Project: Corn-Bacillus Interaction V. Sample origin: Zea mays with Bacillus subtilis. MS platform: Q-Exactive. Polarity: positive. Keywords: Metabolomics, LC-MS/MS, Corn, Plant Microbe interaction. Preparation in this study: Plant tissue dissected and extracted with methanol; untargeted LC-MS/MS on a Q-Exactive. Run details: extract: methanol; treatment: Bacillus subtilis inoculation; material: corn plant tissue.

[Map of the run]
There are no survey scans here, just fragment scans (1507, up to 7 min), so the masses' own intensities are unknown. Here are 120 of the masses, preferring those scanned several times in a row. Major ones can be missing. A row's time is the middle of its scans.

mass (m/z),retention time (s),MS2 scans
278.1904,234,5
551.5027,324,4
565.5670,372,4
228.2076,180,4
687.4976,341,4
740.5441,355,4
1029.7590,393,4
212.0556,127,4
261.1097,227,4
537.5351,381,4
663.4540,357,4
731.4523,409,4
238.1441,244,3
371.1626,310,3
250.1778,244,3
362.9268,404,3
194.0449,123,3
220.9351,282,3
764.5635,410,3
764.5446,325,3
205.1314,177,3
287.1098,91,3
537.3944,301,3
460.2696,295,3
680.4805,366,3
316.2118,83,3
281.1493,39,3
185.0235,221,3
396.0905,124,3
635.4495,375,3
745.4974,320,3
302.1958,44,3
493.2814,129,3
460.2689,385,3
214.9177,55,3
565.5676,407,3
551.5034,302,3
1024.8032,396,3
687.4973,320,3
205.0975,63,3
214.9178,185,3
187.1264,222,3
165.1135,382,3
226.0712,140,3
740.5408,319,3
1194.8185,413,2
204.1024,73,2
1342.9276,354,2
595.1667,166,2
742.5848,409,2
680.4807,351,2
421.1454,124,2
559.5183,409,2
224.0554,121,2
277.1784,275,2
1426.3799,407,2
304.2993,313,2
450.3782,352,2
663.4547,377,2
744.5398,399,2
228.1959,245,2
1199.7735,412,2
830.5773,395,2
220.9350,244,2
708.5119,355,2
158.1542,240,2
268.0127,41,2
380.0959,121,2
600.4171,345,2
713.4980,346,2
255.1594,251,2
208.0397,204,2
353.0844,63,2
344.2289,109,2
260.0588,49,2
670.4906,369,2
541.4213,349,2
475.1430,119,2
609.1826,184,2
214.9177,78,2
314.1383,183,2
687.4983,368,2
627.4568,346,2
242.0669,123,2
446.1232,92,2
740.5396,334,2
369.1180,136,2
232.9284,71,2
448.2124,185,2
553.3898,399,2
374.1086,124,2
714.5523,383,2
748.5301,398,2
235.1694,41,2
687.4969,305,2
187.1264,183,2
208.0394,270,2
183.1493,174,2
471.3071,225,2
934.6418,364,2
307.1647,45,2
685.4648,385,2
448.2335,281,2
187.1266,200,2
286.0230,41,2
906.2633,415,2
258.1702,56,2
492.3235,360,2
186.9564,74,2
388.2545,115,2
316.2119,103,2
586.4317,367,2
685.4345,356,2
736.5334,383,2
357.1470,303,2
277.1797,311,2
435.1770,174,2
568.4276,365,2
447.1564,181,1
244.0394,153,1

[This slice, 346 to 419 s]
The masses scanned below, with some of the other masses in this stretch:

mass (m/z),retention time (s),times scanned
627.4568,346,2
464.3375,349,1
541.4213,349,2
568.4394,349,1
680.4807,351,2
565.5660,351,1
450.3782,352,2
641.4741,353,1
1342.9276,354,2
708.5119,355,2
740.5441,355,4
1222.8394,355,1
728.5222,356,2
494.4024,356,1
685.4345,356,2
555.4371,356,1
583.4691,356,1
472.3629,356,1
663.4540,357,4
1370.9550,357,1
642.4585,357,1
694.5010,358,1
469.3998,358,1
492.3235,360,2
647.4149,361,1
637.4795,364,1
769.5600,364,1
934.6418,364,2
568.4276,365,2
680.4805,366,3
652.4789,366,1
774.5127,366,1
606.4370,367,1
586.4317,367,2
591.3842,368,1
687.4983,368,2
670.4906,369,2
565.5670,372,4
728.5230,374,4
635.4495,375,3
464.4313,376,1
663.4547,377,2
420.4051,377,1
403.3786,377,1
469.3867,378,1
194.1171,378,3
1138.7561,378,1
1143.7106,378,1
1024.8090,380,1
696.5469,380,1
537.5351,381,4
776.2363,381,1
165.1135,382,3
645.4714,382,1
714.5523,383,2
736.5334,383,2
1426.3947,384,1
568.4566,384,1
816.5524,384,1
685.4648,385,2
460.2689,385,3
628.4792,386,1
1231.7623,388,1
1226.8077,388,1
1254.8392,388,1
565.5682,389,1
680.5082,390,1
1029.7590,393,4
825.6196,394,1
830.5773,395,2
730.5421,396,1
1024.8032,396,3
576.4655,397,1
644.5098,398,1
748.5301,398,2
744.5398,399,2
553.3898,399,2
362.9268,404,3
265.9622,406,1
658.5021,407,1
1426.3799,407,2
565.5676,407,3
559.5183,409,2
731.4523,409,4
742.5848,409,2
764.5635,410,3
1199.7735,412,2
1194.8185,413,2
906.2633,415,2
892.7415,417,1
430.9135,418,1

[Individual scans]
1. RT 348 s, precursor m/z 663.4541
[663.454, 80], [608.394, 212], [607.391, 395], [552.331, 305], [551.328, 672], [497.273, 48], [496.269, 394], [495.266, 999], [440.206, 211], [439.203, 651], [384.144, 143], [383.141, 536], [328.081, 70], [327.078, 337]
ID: Level 2: Tris(2,4-di-tert-butylphenyl)phosphate | C42H63O4P | [M+H]+ | c1(C(C)(C)C)cc(C(C)(C)C)ccc1OP(=O)(Oc1ccc(C(C)(C)C)cc1C(C)(C)C)Oc1ccc(C(C)(C)C)cc1C(C)(C)C. Compound class: Organic phosphoric acids and derivatives.

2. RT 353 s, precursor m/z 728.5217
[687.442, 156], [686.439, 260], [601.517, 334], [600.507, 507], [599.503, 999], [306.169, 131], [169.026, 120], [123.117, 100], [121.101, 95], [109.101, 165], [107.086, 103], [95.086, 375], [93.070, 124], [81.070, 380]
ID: [M+NH4]+ of C40H71O8P; probably CCCCCC=CCC=CCCCCCCCC(=O)OCC(COP(=O)(O)OC)OC(=O)CCCCCCCC=CCC=CCCCCC or a near isomer. Confidence 0.71.

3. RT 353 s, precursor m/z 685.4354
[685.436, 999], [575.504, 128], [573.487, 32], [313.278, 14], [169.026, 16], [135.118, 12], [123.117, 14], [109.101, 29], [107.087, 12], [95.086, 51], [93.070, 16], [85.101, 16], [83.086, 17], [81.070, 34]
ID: Elutes with scan 1, and the two masses fit one molecule, C42H63O4P, as [M+H]+ there and [M+Na]+ here. That would make the ion C42H63NaO4P+.

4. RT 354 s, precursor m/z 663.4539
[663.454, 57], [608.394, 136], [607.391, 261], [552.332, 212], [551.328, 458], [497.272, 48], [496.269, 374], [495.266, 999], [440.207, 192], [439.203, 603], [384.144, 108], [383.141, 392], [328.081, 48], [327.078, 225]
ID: Neutral formula C42H63O4P ([M+H]+); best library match Tris(2,4-di-tert-butylphenyl)phosphate, SMILES CC(C)(C)c1ccc(OP(=O)(Oc2ccc(C(C)(C)C)cc2C(C)(C)C)Oc2ccc(C(C)(C)C)cc2C(C)(C)C)c(C(C)(C)C)c1. Belongs to Organic phosphoric acids and derivatives.

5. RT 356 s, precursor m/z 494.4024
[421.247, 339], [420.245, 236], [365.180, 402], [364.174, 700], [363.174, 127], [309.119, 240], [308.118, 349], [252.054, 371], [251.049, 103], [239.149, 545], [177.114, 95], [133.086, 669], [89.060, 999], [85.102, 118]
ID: Tentative composition C26H56NO7+. This scan alone may not settle the call. Much of the strong signal is not assigned to this ion.

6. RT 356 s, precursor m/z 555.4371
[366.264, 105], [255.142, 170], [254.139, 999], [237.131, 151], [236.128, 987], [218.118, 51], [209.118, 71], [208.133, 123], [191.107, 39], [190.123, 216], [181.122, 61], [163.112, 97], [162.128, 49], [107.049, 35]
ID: Tentative composition C31H59N2O6+. Confidence 0.57.

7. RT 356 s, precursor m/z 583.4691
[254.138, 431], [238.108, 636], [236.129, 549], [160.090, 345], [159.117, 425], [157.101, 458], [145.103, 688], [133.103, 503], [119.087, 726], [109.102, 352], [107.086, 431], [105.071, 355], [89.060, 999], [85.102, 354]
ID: By mass alone: 159.117 C12H15+, 157.101 C12H13+, 107.086 C8H11+, 89.060 C4H9O2+, 85.102 C6H13+. Commonly read as 89.060 (polyethylene glycol unit), though other structures fit.

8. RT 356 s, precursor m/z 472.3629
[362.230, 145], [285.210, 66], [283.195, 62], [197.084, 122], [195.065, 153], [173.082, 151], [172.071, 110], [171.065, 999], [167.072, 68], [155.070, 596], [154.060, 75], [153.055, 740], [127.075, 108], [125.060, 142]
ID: The ion is C24H51NNaO6+. Another ion of the same compound would help confirm this. Confidence 0.93.

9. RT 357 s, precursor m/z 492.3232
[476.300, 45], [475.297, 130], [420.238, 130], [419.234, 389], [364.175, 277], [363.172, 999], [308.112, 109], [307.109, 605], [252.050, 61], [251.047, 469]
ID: Mass differences fit NH3 to 475.297. [M+NH4]+ of C28H43O4P; best candidate, uncertain: bis(2,4-ditert-butylphenyl) hydrogen phosphate, CC(C)(C)c1ccc(OP(=O)(O)Oc2ccc(C(C)(C)C)cc2C(C)(C)C)c(C(C)(C)C)c1. Confidence 0.64. Class: Organic phosphoric acids and derivatives.
Candidates for C28H43O4P [M+NH4]+, with the chance of each: bis(2,4-ditert-butylphenyl) hydrogen phosphate, CC(C)(C)c1ccc(OP(=O)(O)Oc2ccc(C(C)(C)C)cc2C(C)(C)C)c(C(C)(C)C)c1: 64% | bis(2,6-ditert-butylphenyl) hydrogen phosphate, CC(C)(C)c1cccc(C(C)(C)C)c1OP(=O)(O)Oc1c(C(C)(C)C)cccc1C(C)(C)C: 4% | bis(3,5-ditert-butylphenyl) hydrogen phosphate, CC(C)(C)c1cc(OP(=O)(O)Oc2cc(C(C)(C)C)cc(C(C)(C)C)c2)cc(C(C)(C)C)c1: 3% | not listed: 29%

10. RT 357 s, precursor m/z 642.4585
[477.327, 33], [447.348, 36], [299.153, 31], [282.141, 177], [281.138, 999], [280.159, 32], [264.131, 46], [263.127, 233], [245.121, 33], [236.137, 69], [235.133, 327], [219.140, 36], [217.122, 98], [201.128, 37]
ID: Tentative composition C35H64NO9+. Another ion of the same compound would help confirm this. Confidence 0.71.

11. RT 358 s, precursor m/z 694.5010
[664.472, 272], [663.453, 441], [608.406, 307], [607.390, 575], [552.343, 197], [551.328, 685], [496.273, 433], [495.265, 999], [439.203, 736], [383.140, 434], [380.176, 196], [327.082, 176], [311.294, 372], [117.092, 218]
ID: No confident match or formula.

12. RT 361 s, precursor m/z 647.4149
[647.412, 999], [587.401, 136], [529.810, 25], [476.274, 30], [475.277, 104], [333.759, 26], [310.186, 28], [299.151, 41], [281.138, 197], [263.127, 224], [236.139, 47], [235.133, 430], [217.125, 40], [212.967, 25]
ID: Tentative composition C35H60NaO9+. Confidence 0.76.

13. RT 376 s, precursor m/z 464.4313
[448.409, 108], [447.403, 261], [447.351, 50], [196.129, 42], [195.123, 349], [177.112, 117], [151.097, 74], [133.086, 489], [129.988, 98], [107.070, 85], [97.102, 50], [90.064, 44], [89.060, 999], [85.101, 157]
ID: Mass differences fit NH3 to 447.403. Tentatively 2-[2-[2-(2-octadecoxyethoxy)ethoxy]ethoxy]ethanol, CCCCCCCCCCCCCCCCCCOCCOCCOCCOCCO or a related isomer (C26H54O5, [M+NH4]+). Confidence 0.69. Class: Organooxygen compounds.

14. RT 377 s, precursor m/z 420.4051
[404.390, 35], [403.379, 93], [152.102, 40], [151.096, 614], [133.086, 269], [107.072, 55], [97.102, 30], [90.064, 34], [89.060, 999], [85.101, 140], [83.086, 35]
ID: Tentatively 2-[2-(2-octadecoxyethoxy)ethoxy]ethanol, CCCCCCCCCCCCCCCCCCOCCOCCOCCO or a related isomer (C24H50O4, [M+NH4]+). Confidence 0.66. Class: Organooxygen compounds.

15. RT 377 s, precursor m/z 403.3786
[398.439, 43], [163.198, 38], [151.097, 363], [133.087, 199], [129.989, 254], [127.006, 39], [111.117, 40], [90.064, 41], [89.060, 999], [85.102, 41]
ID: Appears at about the same time as scan 14, and the two masses fit one molecule, C24H50O4, as [M+NH4]+ there and [M+H]+ here. The ion is then C24H51O4+.
Candidates for C24H50O4 [M+H]+, with the chance of each: 2-[2-(2-octadecoxyethoxy)ethoxy]ethanol, CCCCCCCCCCCCCCCCCCOCCOCCOCCO: 49% | not listed: 51%

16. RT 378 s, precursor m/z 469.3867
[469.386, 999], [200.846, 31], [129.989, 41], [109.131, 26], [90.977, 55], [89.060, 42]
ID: Appears at about the same time as scan 13, and together they fit one molecule, C26H54O5, as [M+NH4]+ there and [M+Na]+ here. That would make the ion C26H54NaO5+.

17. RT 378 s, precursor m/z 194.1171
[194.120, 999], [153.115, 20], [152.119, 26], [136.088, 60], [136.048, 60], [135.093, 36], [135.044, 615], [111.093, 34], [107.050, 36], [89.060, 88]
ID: Mass differences fit C3H9N to 135.044. By mass alone: 107.050 C7H7O+, 89.060 C4H9O2+. Formula candidates: C11H16NO2+ 0.45.

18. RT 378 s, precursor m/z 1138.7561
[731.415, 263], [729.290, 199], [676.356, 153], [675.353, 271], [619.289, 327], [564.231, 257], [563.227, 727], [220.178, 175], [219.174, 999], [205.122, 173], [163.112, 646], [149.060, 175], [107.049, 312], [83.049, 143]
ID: Tentative composition C69H104NO12+. Confidence 0.55.
Candidates for C69H100O12 [M+NH4]+, with the chance of each: CC(C)(C)c1cc(CCC(=O)OC(OC(=O)CCc2cc(C(C)(C)C)c(O)c(C(C)(C)C)c2)(OC(=O)CCc2cc(C(C)(C)C)c(O)c(C(C)(C)C)c2)OC(=O)CCc2cc(C(C)(C)C)c(O)c(C(C)(C)C)c2)cc(C(C)(C)C)c1O: 11% | CC(C)(C)c1cc(CCC(=O)OCC(COC(=O)CCc2cc(C(C)(C)C)c(O)c(C(C)(C)C)c2)(COC(=O)CCc2cc(C(C)(C)C)c(O)c(C(C)(C)C)c2)COC(=O)CCc2cc(C(C)(C)C)c(O)c(C(C)(C)C)c2)ccc1O: 9% | not listed: 80%

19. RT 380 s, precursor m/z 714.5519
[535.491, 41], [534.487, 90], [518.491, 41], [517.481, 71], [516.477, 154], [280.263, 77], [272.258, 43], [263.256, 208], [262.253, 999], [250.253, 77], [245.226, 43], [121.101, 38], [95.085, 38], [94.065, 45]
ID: Tentatively the lipid HexCer 34:2;O3 (C40H75NO9, [M+H]+). Confidence 0.52.

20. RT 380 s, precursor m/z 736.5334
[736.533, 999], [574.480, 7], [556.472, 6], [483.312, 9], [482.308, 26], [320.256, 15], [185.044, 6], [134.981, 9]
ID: Elutes with scan 19, and the two masses fit one molecule, C40H75NO9, as [M+H]+ there and [M+Na]+ here. So this ion is probably C40H75NNaO9+.

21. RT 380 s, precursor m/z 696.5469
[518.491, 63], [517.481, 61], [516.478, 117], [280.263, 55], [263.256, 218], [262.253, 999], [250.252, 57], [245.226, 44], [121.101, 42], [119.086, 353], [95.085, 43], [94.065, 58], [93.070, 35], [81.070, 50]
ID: Comes out with scan 19, and together they fit one molecule, C40H75NO9, as [M+H]+ there and [M+H-H2O]+ here. Going by this scan only: Tentatively the lipid HexCer 34:3;O2 (C40H73NO8, [M+H]+). Confidence 0.55.

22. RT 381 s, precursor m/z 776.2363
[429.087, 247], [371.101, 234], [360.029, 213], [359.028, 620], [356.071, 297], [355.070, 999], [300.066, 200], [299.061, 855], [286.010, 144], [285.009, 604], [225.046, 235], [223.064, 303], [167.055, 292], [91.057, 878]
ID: Reads as siloxane background ion. Confidence 0.95.

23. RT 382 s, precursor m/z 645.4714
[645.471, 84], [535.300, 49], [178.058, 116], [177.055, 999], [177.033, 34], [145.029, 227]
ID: Tentative composition C39H65O7+. Confidence 0.87.
Candidates, with the chance of each: COc1cc(C=CC(=O)OCCCCCCCCCCCCCCCCCCCCCCCCCC(=O)OCC(O)CO)ccc1O as [M+H-H2O]+: 27% | COc1cc(C=CC(=O)OCC2COC(=O)CCCCCCCCCCCCCCCCCCCCCCCCCO2)ccc1O as [M+H]+ (in silico): 11% | not listed: 62%

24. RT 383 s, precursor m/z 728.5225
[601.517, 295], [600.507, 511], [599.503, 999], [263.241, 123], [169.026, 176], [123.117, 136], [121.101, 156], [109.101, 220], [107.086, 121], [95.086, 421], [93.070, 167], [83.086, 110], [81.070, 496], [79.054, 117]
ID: [M+NH4]+ of C40H71O8P; probably CCCCCC=CCC=CCCCCCCCC(=O)OCC(COP(=O)(O)OC)OC(=O)CCCCCCCC=CCC=CCCCCC or a near isomer. Confidence 0.72.

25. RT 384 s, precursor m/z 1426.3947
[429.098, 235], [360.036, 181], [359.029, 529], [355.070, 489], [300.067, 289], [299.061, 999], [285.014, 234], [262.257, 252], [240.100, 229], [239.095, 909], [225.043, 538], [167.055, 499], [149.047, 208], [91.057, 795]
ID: Reads as siloxane background ion. Confidence 0.95.

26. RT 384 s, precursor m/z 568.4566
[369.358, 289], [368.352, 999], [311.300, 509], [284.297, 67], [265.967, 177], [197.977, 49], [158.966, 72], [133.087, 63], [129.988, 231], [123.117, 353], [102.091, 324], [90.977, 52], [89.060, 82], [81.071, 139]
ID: Likely formula C33H61NO6 ([M+H]+, ion C33H62NO6+). Confidence 0.88. Class: Fatty Acyls. This scan alone may not settle the call.
Candidates for C33H61NO6 [M+H]+, with the chance of each: CCCCCCCCCCCCCCCCCC(=O)OCCN1C(C)(C)CC(OC(=O)CCC(=O)O)CC1(C)C (in silico): 18% | not listed: 82%

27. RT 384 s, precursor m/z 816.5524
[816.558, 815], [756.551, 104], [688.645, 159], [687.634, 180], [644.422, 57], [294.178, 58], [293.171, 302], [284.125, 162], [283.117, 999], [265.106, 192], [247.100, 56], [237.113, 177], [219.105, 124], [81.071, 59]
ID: By mass alone: 81.071 C6H9+.

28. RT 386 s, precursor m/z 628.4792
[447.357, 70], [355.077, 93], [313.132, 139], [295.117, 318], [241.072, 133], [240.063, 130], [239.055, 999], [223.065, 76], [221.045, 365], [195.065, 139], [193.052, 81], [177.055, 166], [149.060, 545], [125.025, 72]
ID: Tentative composition C35H66NO8+. Confidence 0.64.

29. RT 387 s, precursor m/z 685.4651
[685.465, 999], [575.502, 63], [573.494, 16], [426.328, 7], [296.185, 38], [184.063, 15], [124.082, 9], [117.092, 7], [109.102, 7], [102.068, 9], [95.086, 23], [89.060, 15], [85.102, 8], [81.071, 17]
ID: Tentative composition C41H65O8+. Another ion of the same compound would help confirm this.

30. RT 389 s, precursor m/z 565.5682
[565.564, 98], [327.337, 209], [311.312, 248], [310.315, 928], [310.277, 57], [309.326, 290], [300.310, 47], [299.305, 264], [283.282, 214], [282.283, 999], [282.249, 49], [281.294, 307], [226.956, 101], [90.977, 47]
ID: The ion is C36H73N2O2+. This scan alone may not settle the call. Much of the strong signal is not assigned to this ion.

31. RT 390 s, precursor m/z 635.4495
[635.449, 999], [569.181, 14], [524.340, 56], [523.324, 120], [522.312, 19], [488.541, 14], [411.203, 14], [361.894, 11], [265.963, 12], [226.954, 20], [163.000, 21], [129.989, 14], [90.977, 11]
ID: Likely formula C35H64O8 ([M+Na]+, ion C35H64NaO8+). This scan alone may not settle the call. Confidence 0.72.

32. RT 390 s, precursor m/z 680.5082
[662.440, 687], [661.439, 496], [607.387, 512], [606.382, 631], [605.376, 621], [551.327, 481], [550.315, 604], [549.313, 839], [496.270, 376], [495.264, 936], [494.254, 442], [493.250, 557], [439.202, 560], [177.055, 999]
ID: Tentative composition C39H70NO8+. This scan alone may not settle the call. Much of the strong signal is not assigned to this ion.

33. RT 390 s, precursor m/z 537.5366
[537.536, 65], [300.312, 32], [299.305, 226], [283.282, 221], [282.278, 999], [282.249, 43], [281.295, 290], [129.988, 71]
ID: Tentatively N-[2-(hexadecanoylamino)ethyl]hexadecanamide, CCCCCCCCCCCCCCCC(=O)NCCNC(=O)CCCCCCCCCCCCCCC or a related isomer (C34H68N2O2, [M+H]+). Confidence 0.68. Class: Fatty Acyls.

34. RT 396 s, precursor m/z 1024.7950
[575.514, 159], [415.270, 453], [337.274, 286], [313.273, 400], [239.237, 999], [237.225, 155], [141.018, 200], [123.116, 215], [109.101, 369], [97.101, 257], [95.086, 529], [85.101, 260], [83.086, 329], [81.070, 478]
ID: The ion is C59H110NO12+. Confidence 0.91.

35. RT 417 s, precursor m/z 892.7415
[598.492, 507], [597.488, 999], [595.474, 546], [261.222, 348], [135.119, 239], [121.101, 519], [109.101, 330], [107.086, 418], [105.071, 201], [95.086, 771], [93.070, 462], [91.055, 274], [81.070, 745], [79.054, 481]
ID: triacylglycerol; TG 54:8; C57H94O6; [M+NH4]+.

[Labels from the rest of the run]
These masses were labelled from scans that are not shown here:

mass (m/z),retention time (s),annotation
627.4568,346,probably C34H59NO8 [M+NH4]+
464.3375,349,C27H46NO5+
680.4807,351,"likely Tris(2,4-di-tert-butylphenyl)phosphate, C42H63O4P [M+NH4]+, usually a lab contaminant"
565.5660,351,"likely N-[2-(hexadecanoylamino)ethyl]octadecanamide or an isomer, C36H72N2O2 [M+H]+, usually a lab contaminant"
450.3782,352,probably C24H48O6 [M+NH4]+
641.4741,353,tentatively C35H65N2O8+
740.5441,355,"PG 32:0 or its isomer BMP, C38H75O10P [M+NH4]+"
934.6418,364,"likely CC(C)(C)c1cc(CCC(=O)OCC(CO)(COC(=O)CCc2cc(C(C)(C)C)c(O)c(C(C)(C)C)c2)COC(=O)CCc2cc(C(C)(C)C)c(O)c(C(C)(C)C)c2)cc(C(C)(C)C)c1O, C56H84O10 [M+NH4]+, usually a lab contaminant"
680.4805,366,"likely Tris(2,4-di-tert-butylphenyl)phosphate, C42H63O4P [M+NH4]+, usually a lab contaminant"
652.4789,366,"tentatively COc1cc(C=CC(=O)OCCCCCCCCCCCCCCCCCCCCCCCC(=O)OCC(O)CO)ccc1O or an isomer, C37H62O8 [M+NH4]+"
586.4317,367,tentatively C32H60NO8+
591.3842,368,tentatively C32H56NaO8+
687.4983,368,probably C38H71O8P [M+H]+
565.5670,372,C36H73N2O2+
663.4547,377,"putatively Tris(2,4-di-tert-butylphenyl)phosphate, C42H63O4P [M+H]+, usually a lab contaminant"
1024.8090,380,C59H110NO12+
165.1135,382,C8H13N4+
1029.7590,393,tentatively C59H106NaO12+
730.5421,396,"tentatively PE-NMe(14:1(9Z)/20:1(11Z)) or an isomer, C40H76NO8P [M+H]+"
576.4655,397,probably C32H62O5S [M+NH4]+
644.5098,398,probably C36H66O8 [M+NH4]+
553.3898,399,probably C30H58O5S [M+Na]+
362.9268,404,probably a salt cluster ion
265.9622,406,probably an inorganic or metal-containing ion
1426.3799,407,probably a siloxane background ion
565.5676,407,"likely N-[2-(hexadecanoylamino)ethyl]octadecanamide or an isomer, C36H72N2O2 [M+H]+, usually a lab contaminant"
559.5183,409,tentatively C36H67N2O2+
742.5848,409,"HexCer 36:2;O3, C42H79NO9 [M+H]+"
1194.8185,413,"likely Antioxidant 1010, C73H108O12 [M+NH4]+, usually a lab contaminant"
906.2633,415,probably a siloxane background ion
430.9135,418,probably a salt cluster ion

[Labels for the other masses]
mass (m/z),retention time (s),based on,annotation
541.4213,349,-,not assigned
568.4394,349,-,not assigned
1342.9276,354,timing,"probably [2M+NH4]+ of the molecule that gives 663.4540 (putatively Tris(2,4-di-tert-butylphenyl)phosphate), usually a lab contaminant"
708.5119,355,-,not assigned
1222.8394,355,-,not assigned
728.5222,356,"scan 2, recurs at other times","likely CCCCCC=CCC=CCCCCCCCC(=O)OCC(COP(=O)(O)OC)OC(=O)CCCCCCCC=CCC=CCCCCC or an isomer, C40H71O8P [M+NH4]+ (perhaps background, or a peak's tail)"
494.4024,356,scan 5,tentatively C26H56NO7+ (the spectrum may be mixed)
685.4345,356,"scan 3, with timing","probably [M+Na]+ of the molecule that gives 663.4540 (putatively Tris(2,4-di-tert-butylphenyl)phosphate), usually a lab contaminant"
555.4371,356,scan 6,tentatively C31H59N2O6+
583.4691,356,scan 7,not assigned
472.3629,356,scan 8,probably C24H51NNaO6+
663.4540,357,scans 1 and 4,"putatively Tris(2,4-di-tert-butylphenyl)phosphate, C42H63O4P [M+H]+, usually a lab contaminant"
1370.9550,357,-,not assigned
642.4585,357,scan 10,tentatively C35H64NO9+
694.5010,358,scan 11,not assigned
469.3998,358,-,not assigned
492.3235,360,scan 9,"tentatively bis(2,4-ditert-butylphenyl) hydrogen phosphate, C28H43O4P [M+NH4]+, usually a lab contaminant"
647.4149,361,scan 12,tentatively C35H60NaO9+
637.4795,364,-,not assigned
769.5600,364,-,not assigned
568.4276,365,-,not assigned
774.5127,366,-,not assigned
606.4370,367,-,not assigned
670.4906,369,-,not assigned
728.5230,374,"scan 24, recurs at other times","likely CCCCCC=CCC=CCCCCCCCC(=O)OCC(COP(=O)(O)OC)OC(=O)CCCCCCCC=CCC=CCCCCC or an isomer, C40H71O8P [M+NH4]+ (perhaps background, or a peak's tail)"
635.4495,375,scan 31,probably C35H64O8 [M+Na]+
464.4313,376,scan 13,"tentatively 2-[2-[2-(2-octadecoxyethoxy)ethoxy]ethoxy]ethanol or an isomer, C26H54O5 [M+NH4]+, usually a lab contaminant"
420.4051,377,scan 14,"tentatively 2-[2-(2-octadecoxyethoxy)ethoxy]ethanol or an isomer, C24H50O4 [M+NH4]+, usually a lab contaminant"
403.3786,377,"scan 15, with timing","probably [M+H]+ of the molecule that gives 420.4051 (tentatively 2-[2-(2-octadecoxyethoxy)ethoxy]ethanol or an isomer), usually a lab contaminant"
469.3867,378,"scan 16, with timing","probably [M+Na]+ of the molecule that gives 464.4313 (C26H54O5), usually a lab contaminant"
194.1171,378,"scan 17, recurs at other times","not assigned (perhaps background, or a peak's tail)"
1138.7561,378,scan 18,tentatively C69H104NO12+
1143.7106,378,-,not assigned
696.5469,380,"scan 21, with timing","tentatively HexCer 34:3;O2, C40H73NO8 [M+H]+, though it may just be [M+H-H2O]+ of the molecule that gives 714.5523 (tentatively HexCer 34:2;O3)"
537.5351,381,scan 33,"tentatively N-[2-(hexadecanoylamino)ethyl]hexadecanamide or an isomer, C34H68N2O2 [M+H]+, usually a lab contaminant"
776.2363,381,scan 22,probably a siloxane background ion
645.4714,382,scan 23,tentatively C39H65O7+
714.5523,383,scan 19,"tentatively HexCer 34:2;O3, C40H75NO9 [M+H]+"
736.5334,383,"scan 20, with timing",probably [M+Na]+ of the molecule that gives 714.5523 (tentatively HexCer 34:2;O3)
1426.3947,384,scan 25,probably a siloxane background ion
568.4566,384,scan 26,probably C33H61NO6 [M+H]+
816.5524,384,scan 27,not assigned
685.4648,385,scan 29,tentatively C41H65O8+
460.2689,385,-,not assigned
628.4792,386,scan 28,tentatively C35H66NO8+
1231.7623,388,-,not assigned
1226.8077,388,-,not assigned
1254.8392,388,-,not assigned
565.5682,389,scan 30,probably C36H73N2O2+ (the spectrum may be mixed)
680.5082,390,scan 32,tentatively C39H70NO8+ (the spectrum may be mixed)
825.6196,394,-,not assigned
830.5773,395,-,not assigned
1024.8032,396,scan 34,C59H110NO12+
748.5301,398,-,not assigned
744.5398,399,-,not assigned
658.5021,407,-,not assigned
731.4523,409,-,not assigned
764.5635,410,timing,probably [M+Na]+ of the molecule that gives 742.5848 (HexCer 36:2;O3)
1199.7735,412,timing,"probably [M+Na]+ of the molecule that gives 1194.8185 (likely Antioxidant 1010), usually a lab contaminant"
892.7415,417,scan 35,"TG 54:8, C57H94O6 [M+NH4]+"

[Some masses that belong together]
- At 357 s, 3 masses probably come from one molecule, putatively Tris(2,4-di-tert-butylphenyl)phosphate (C42H63O4P), usually a lab contaminant: 663.4540 [M+H]+, 685.4345 [M+Na]+ and 1342.9276 [2M+NH4]+.
- At 376 s, 2 masses probably come from one molecule, tentatively 2-[2-[2-(2-octadecoxyethoxy)ethoxy]ethoxy]ethanol or an isomer (C26H54O5), usually a lab contaminant: 464.4313 [M+NH4]+ and 469.3867 [M+Na]+.
- At 377 s, 2 masses probably come from one molecule, tentatively 2-[2-(2-octadecoxyethoxy)ethoxy]ethanol or an isomer (C24H50O4), usually a lab contaminant: 420.4051 [M+NH4]+ and 403.3786 [M+H]+.
- At 383 s, 2 masses probably come from one molecule, tentatively HexCer 34:2;O3 (C40H75NO9): 714.5523 [M+H]+ and 736.5334 [M+Na]+.
- At 409 s, 2 masses probably come from one molecule, HexCer 36:2;O3 (C42H79NO9): 742.5848 [M+H]+ and 764.5635 [M+Na]+.
- At 413 s, 2 masses probably come from one molecule, likely Antioxidant 1010 (C73H108O12), usually a lab contaminant: 1194.8185 [M+NH4]+ and 1199.7735 [M+Na]+.